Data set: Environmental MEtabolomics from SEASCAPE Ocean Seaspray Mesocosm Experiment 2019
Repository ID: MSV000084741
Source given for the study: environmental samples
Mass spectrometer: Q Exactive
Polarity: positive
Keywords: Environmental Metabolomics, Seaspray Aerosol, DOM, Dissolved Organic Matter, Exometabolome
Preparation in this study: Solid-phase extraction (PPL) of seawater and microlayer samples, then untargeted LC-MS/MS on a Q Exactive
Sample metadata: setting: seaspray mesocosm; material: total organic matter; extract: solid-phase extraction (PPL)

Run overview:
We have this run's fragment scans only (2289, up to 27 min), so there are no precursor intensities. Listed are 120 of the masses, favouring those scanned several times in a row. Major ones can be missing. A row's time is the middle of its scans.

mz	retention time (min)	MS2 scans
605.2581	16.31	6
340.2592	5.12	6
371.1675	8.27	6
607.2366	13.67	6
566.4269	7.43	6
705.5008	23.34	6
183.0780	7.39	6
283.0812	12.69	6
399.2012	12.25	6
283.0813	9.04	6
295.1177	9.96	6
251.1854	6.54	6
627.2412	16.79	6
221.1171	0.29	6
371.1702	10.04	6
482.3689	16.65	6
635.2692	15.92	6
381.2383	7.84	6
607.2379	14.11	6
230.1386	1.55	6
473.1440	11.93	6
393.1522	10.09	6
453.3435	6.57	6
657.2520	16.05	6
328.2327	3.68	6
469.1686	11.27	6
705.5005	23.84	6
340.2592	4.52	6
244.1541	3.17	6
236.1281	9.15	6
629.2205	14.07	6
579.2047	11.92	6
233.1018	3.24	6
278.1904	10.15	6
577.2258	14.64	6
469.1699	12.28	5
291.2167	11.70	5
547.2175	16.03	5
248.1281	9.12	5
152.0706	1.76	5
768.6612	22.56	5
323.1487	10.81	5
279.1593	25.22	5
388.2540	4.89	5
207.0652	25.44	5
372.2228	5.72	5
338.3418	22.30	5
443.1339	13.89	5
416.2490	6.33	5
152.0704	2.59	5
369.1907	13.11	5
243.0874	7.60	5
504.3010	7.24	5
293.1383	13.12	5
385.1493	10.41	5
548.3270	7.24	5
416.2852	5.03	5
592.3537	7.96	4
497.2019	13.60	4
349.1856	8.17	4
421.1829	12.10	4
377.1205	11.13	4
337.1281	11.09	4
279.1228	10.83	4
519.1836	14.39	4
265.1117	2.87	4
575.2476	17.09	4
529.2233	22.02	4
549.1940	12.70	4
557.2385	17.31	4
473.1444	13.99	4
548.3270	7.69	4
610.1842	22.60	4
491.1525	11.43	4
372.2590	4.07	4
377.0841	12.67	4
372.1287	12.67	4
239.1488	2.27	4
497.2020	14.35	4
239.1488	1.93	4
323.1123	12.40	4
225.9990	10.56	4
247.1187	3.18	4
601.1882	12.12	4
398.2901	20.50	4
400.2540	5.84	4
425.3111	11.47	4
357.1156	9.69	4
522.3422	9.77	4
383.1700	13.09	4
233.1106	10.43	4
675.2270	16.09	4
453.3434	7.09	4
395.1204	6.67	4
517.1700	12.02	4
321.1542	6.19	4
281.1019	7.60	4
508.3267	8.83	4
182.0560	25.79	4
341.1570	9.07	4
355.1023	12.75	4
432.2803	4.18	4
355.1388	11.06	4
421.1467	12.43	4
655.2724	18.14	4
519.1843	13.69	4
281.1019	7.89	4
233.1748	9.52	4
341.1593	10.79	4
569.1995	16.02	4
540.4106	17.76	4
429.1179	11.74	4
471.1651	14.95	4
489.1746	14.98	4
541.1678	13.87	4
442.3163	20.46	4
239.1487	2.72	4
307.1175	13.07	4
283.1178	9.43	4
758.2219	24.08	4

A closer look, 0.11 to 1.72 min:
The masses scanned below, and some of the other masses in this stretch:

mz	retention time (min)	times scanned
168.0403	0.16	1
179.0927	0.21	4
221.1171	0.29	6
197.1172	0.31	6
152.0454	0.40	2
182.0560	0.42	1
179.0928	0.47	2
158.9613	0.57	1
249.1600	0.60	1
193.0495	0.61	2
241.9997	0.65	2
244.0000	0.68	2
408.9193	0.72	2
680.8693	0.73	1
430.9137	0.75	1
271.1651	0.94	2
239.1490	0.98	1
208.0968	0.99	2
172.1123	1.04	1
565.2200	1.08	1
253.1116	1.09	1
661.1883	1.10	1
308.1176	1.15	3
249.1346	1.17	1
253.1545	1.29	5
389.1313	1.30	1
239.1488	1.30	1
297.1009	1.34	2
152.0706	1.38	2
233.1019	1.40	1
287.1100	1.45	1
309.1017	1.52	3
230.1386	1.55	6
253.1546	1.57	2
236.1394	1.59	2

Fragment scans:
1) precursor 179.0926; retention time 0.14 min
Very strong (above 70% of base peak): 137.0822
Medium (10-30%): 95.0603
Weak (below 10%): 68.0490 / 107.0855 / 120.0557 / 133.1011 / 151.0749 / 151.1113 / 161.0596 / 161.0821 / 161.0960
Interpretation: Ion formula probably C8H11N4O+.
Fragment ions: 95.0603 C5H7N2+ (loss of C3H4N2O); 137.0822 C6H9N4+ (loss of C2H2O)

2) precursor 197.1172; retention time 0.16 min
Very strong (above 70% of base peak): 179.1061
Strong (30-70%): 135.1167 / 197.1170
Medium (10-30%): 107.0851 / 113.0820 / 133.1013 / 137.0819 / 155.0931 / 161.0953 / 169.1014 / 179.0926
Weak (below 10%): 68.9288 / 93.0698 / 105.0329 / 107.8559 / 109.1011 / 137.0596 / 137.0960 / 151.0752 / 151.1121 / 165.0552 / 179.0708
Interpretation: Formula C11H16O3, ion [M+H]+. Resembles Loliolide (CC1(C)CC(O)CC2(C)OC(=O)C=C12) but not peak for peak; possibly an isomer. (Organoheterocyclic compounds / Benzofurans).
Fragment ions: 93.0698 C7H9+; 107.0851 C8H11+ (loss of C3H6O3); 109.1011 C8H13+ (loss of C3H4O3); 133.1013 C10H13+ (loss of CH2O2 + H2O); 135.1167 C10H15+ (loss of CH2O3); 137.0596 C8H9O2+ (loss of C3H8O); 137.0960 C9H13O+ (loss of C2H4O2); 151.0752 C9H11O2+ (loss of C2H6O); 151.1121 C10H15O+ (loss of CH2O2); 161.0953 C11H13O+ (loss of 2 H2O); 179.1061 C11H15O2+ (loss of H2O); 197.1170 precursor

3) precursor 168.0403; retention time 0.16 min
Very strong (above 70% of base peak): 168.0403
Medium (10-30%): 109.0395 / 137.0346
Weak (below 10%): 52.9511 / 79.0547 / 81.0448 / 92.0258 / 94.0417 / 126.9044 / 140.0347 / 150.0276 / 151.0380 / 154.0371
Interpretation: Best formula C6H5N3O3 as [M+H]+; not identified further.
Fragment ions: 81.0448 C4H5N2+ (loss of C2HNO3); 109.0395 C5H5N2O+ (loss of CHNO2); 151.0380 C6H5N3O2+•; 168.0403 precursor

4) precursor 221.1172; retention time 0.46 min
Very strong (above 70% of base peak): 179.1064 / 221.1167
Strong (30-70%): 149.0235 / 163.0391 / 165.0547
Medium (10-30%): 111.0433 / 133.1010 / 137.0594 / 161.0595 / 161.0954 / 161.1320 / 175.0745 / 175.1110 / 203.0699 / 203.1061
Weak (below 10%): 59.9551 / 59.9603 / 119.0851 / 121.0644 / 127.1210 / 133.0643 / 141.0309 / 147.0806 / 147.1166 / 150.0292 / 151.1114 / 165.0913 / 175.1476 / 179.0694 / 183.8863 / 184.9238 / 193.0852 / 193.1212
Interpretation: The ion is C13H17O3+.
Fragment ions: 111.0433 C6H7O2+; 119.0851 C9H11+; 121.0644 C8H9O+; 133.0643 C9H9O+ (loss of C4H8O2); 133.1010 C10H13+ (loss of C3H4O3); 137.0594 C8H9O2+ (loss of C5H8O); 147.0806 C10H11O+ (loss of C3H6O2); 147.1166 C11H15+ (loss of C2H2O3); 149.0235 C8H5O3+ (loss of C5H12); 151.1114 C10H15O+ (loss of C3H2O2); 161.0595 C10H9O2+ (loss of C3H8O); 161.0954 C11H13O+ (loss of C2H4O2); 163.0391 C9H7O3+ (loss of C4H10); 165.0547 C9H9O3+ (loss of C4H8); 165.0913 C10H13O2+ (loss of C3H4O); 175.0745 C11H11O2+ (loss of C2H6O); 175.1110 C12H15O+ (loss of CH2O2); 179.0694 C10H11O3+ (loss of C3H6); 179.1064 C11H15O2+ (loss of C2H2O); 193.0852 C11H13O3+ (loss of C2H4); 193.1212 C12H17O2+ (loss of CO); 203.1061 C13H15O2+ (loss of H2O); 221.1167 precursor

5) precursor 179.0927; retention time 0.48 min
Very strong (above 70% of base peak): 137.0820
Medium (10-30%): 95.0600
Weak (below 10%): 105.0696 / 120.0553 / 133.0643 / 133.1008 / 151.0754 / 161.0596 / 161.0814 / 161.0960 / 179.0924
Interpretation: The ion is C8H11N4O+.
Fragment ions: 95.0600 C5H7N2+ (loss of C3H4N2O); 137.0820 C6H9N4+ (loss of C2H2O); 179.0924 precursor

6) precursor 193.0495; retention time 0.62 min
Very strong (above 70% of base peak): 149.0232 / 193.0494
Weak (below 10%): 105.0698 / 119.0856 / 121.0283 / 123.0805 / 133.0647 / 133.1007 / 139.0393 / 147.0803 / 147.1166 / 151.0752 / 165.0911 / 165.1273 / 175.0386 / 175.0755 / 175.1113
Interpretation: The ion is C10H9O4+.
Structure candidates, most likely first: 14% 4-[(2-hydroxyethoxy)carbonyl]benzoic acid, O=C(O)c1ccc(C(=O)OCCO)cc1 as [M+H-H2O]+; 9% 3,4-dihydro-2,5-benzodioxocine-1,6-dione, O=C1OCCOC(=O)c2ccccc21 as [M+H]+; 7% 3,6-dioxabicyclo[6.3.1]dodeca-1(12),8,10-triene-2,7-dione, O=C1OCCOC(=O)c2cccc1c2 as [M+H]+; 5% 3,6-dioxabicyclo[6.2.2]dodeca-1(10),8,11-triene-2,7-dione, O=C1OCCOC(=O)c2ccc1cc2 as [M+H]+; 65% other
Fragment ions: 149.0232 C8H5O3+ (loss of C2H4O); 193.0494 precursor

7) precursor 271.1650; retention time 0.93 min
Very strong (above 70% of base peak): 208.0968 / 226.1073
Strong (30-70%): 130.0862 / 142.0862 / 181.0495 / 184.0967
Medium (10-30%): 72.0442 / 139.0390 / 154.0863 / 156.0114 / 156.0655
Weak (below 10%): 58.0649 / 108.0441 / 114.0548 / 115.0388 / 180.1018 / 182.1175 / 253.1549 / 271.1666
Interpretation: C13H23N2O4+; most likely C13H22N2O4 as [M+H]+. No structure assigned.
Structure candidates for C13H22N2O4 [M+H]+, most likely first: 6% 2,4-diacetyl-N,N'-diethylpentanediamide, CCNC(=O)C(CC(C(C)=O)C(=O)NCC)C(C)=O; 6% CN(C)C(=O)CC(=O)CCCC(=O)CC(=O)N(C)C (in silico); 88% other
Fragment ions: 72.0442 C3H6NO+; 115.0388 C5H7O3+; 130.0862 C6H12NO2+; 139.0390 C7H7O3+; 142.0862 C7H12NO2+; 154.0863 C8H12NO2+; 156.0655 C7H10NO3+; 180.1018 C10H14NO2+ (loss of C3H9NO2); 182.1175 C10H16NO2+ (loss of C3H7NO2); 184.0967 C9H14NO3+ (loss of C4H9NO); 208.0968 C11H14NO3+; 226.1073 C11H16NO4+ (loss of C2H7N); 253.1549 C13H21N2O3+ (loss of H2O); 271.1666 precursor

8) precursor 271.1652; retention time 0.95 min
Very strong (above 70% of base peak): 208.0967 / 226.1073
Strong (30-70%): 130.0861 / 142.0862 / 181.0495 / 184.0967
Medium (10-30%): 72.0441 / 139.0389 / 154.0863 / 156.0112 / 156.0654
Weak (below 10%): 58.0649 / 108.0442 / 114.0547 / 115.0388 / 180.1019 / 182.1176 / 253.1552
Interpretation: C13H23N2O4+; most likely C13H22N2O4 as [M+H]+. No structure assigned.
Structure candidates for C13H22N2O4 [M+H]+, most likely first: 6% 2,4-diacetyl-N,N'-diethylpentanediamide, CCNC(=O)C(CC(C(C)=O)C(=O)NCC)C(C)=O; 6% CN(C)C(=O)CC(=O)CCCC(=O)CC(=O)N(C)C (in silico); 88% other
Fragment ions: 72.0441 C3H6NO+; 115.0388 C5H7O3+; 130.0861 C6H12NO2+; 139.0389 C7H7O3+; 142.0862 C7H12NO2+; 154.0863 C8H12NO2+; 156.0654 C7H10NO3+; 180.1019 C10H14NO2+ (loss of C3H9NO2); 182.1176 C10H16NO2+ (loss of C3H7NO2); 184.0967 C9H14NO3+ (loss of C4H9NO); 208.0967 C11H14NO3+; 226.1073 C11H16NO4+ (loss of C2H7N); 253.1552 C13H21N2O3+ (loss of H2O)

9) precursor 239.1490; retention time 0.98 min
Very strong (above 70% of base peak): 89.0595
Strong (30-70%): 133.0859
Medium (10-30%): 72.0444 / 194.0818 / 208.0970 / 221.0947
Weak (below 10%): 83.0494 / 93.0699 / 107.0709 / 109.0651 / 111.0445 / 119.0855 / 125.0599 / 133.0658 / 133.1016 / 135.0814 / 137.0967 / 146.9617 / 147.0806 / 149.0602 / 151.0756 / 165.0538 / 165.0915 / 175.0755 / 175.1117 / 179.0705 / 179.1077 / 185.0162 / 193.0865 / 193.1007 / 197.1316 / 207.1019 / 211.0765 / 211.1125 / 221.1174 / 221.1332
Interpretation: C10H23O6+; most likely C10H22O6 as [M+H]+. No structure assigned. Likely class: Organooxygen compounds.
Fragment ions: 83.0494 C5H7O+; 89.0595 C4H9O2+; 93.0699 C7H9+; 107.0709 C4H11O3+; 109.0651 C7H9O+; 111.0445 C6H7O2+; 119.0855 C9H11+; 125.0599 C7H9O2+; 133.0859 C6H13O3+; 135.0814 C9H11O+; 137.0967 C9H13O+; 151.0756 C9H11O2+

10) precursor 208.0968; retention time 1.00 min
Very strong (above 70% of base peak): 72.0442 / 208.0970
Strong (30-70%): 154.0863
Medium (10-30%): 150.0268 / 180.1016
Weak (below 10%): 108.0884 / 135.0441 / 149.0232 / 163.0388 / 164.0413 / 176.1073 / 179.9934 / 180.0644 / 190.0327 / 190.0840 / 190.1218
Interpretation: The ion is C11H14NO3+.
Fragment ions: 72.0442 C3H6NO+; 135.0441 C8H7O2+ (loss of C3H7NO); 149.0232 C8H5O3+ (loss of C3H9N); 154.0863 C8H12NO2+ (loss of C3H2O); 163.0388 C9H7O3+ (loss of C2H7N); 180.1016 C10H14NO2+ (loss of CO); 208.0970 precursor

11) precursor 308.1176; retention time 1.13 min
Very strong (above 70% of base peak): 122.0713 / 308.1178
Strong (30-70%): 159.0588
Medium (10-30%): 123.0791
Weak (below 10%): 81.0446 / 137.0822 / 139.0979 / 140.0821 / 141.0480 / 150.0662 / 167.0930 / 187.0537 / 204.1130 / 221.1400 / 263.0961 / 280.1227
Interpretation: The ion is C13H18N5O2S+.
Fragment ions: 81.0446 C4H5N2+; 122.0713 C6H8N3+; 123.0791 C6H9N3+•; 139.0979 C6H11N4+; 159.0588 C6H11N2OS+; 167.0930 C7H11N4O+; 187.0537 C7H11N2O2S+; 263.0961 C12H15N4OS+ (loss of CH3NO); 308.1178 precursor

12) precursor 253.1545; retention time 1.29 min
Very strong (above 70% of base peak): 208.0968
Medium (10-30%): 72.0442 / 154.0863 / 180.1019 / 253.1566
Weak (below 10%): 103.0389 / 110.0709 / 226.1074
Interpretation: C13H21N2O3+; most likely C13H20N2O3 as [M+H]+. No structure assigned.
Structure candidates for C13H20N2O3 [M+H]+, most likely first: 6% COc1ccc(OC(=O)N(C)C)c(CN(C)C)c1; 4% COc1ccc(CN(C)C)c(OC(=O)N(C)C)c1; 90% other
Fragment ions: 72.0442 C3H6NO+; 154.0863 C8H12NO2+ (loss of C5H9NO); 180.1019 C10H14NO2+ (loss of C3H7NO); 208.0968 C11H14NO3+ (loss of C2H7N); 253.1566 precursor

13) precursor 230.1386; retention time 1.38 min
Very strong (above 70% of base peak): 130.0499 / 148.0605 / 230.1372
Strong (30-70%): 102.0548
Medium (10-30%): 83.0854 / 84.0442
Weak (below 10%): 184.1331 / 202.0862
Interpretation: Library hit: O=C(O)CCC(NC1CCCCC1)C(=O)O; C11H19NO4; [M+H]+.
Fragment ions: 83.0854 C6H11+ (piece *C1CCCCC1); 84.0442 C4H6NO+; 102.0548 C4H8NO2+; 130.0499 C5H8NO3+; 148.0605 C5H10NO4+ (piece *NC(CCC(=O)O)C(=O)O); 184.1331 C10H18NO2+ (loss of CH2O2); 230.1372 precursor

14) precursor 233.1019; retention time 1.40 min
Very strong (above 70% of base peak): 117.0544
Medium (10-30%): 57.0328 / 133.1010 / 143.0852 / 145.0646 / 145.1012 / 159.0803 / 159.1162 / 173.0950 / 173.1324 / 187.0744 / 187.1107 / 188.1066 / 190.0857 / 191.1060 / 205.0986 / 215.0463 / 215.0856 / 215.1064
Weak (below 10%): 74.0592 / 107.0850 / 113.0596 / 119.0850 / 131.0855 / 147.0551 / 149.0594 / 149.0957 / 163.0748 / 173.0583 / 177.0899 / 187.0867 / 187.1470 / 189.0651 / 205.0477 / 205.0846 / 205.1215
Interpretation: Ion formula probably C10H17O6+.

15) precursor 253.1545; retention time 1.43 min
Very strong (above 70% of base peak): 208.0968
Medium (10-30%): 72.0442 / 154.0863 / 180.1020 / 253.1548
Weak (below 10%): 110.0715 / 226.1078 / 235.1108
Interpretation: C13H21N2O3+; most likely C13H20N2O3 as [M+H]+. No structure assigned.
Structure candidates for C13H20N2O3 [M+H]+, most likely first: 6% COc1ccc(OC(=O)N(C)C)c(CN(C)C)c1; 4% COc1ccc(CN(C)C)c(OC(=O)N(C)C)c1; 90% other
Fragment ions: 72.0442 C3H6NO+; 154.0863 C8H12NO2+ (loss of C5H9NO); 180.1020 C10H14NO2+ (loss of C3H7NO); 208.0968 C11H14NO3+ (loss of C2H7N); 253.1548 precursor

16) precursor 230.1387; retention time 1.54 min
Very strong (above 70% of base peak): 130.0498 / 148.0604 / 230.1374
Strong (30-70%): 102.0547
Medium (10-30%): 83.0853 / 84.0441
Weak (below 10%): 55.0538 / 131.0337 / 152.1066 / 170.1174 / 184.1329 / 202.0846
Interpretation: C11H19NO4, [M+H]+, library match (level 2). SMILES O=C(O)CCC(NC1CCCCC1)C(=O)O.
Fragment ions: 55.0538 C4H7+; 83.0853 C6H11+ (piece *C1CCCCC1); 84.0441 C4H6NO+; 102.0547 C4H8NO2+; 130.0498 C5H8NO3+; 131.0337 C5H7O4+ (piece *C(CCC(=O)O)C(=O)O); 148.0604 C5H10NO4+ (piece *NC(CCC(=O)O)C(=O)O); 184.1329 C10H18NO2+ (loss of CH2O2); 230.1374 precursor

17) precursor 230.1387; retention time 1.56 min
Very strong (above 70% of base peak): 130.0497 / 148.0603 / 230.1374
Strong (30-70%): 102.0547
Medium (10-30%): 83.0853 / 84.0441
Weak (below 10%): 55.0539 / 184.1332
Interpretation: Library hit: C1CCC(NC(CCC(=O)O)C(=O)O)CC1; C11H19NO4; [M+H]+.
Fragment ions: 55.0539 C4H7+; 83.0853 C6H11+ (piece *C1CCCCC1); 84.0441 C4H6NO+; 102.0547 C4H8NO2+; 130.0497 C5H8NO3+; 148.0603 C5H10NO4+ (piece *NC(CCC(=O)O)C(=O)O); 184.1332 C10H18NO2+ (loss of CH2O2); 230.1374 precursor

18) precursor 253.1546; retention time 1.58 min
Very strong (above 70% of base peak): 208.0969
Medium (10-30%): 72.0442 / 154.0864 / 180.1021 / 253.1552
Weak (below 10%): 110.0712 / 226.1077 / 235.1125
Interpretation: C13H21N2O3+; most likely C13H20N2O3 as [M+H]+. No structure assigned.
Structure candidates for C13H20N2O3 [M+H]+, most likely first: 6% COc1ccc(OC(=O)N(C)C)c(CN(C)C)c1; 4% COc1ccc(CN(C)C)c(OC(=O)N(C)C)c1; 90% other
Fragment ions: 72.0442 C3H6NO+; 154.0864 C8H12NO2+ (loss of C5H9NO); 180.1021 C10H14NO2+ (loss of C3H7NO); 208.0969 C11H14NO3+ (loss of C2H7N); 253.1552 precursor

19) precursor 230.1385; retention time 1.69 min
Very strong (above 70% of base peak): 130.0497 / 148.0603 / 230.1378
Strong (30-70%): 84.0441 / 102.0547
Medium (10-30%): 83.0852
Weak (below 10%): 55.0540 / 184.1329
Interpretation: C11H19NO4, [M+H]+, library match (level 2). SMILES C(CC(NC1CCCCC1)C(=O)O)C(=O)O.
Fragment ions: 55.0540 C4H7+; 83.0852 C6H11+ (piece *C1CCCCC1); 84.0441 C4H6NO+; 102.0547 C4H8NO2+; 130.0497 C5H8NO3+; 148.0603 C5H10NO4+ (piece *NC(CCC(=O)O)C(=O)O); 184.1329 C10H18NO2+ (loss of CH2O2); 230.1378 precursor

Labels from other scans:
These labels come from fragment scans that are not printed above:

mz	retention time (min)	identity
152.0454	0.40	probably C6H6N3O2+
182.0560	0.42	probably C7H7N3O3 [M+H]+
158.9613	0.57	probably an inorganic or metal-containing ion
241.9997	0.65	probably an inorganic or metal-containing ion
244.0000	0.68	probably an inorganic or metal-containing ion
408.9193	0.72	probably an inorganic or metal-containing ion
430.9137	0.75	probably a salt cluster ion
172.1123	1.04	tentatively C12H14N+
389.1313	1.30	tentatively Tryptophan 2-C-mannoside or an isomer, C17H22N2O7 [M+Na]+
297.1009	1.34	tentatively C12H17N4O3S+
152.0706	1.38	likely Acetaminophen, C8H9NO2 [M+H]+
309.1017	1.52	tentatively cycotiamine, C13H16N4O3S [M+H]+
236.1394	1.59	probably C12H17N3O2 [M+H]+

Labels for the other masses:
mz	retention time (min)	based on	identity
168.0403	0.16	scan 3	probably C6H5N3O3 [M+H]+
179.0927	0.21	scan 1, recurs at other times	tentatively C8H11N4O+ (perhaps background, or a peak's tail)
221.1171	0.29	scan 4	C13H17O3+
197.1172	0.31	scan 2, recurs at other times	tentatively Loliolide or an isomer, C11H16O3 [M+H]+ (perhaps background, or a peak's tail)
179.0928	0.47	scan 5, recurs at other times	C8H11N4O+ (perhaps background, or a peak's tail)
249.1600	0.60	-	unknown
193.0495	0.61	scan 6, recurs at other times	C10H9O4+ (perhaps background, or a peak's tail)
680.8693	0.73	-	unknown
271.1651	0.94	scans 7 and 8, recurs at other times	probably C13H22N2O4 [M+H]+ (perhaps background, or a peak's tail)
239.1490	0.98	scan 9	probably C10H22O6 [M+H]+
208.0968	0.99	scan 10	C11H14NO3+
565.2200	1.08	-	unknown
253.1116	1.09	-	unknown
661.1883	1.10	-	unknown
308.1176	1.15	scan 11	C13H18N5O2S+
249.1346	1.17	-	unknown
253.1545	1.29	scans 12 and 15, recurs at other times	probably C13H20N2O3 [M+H]+ (perhaps background, or a peak's tail)
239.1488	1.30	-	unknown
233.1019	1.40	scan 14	tentatively C10H17O6+
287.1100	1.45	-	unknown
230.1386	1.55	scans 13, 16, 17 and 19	putatively O=C(O)CCC(NC1CCCCC1)C(=O)O, C11H19NO4 [M+H]+
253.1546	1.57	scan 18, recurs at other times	probably C13H20N2O3 [M+H]+ (perhaps background, or a peak's tail)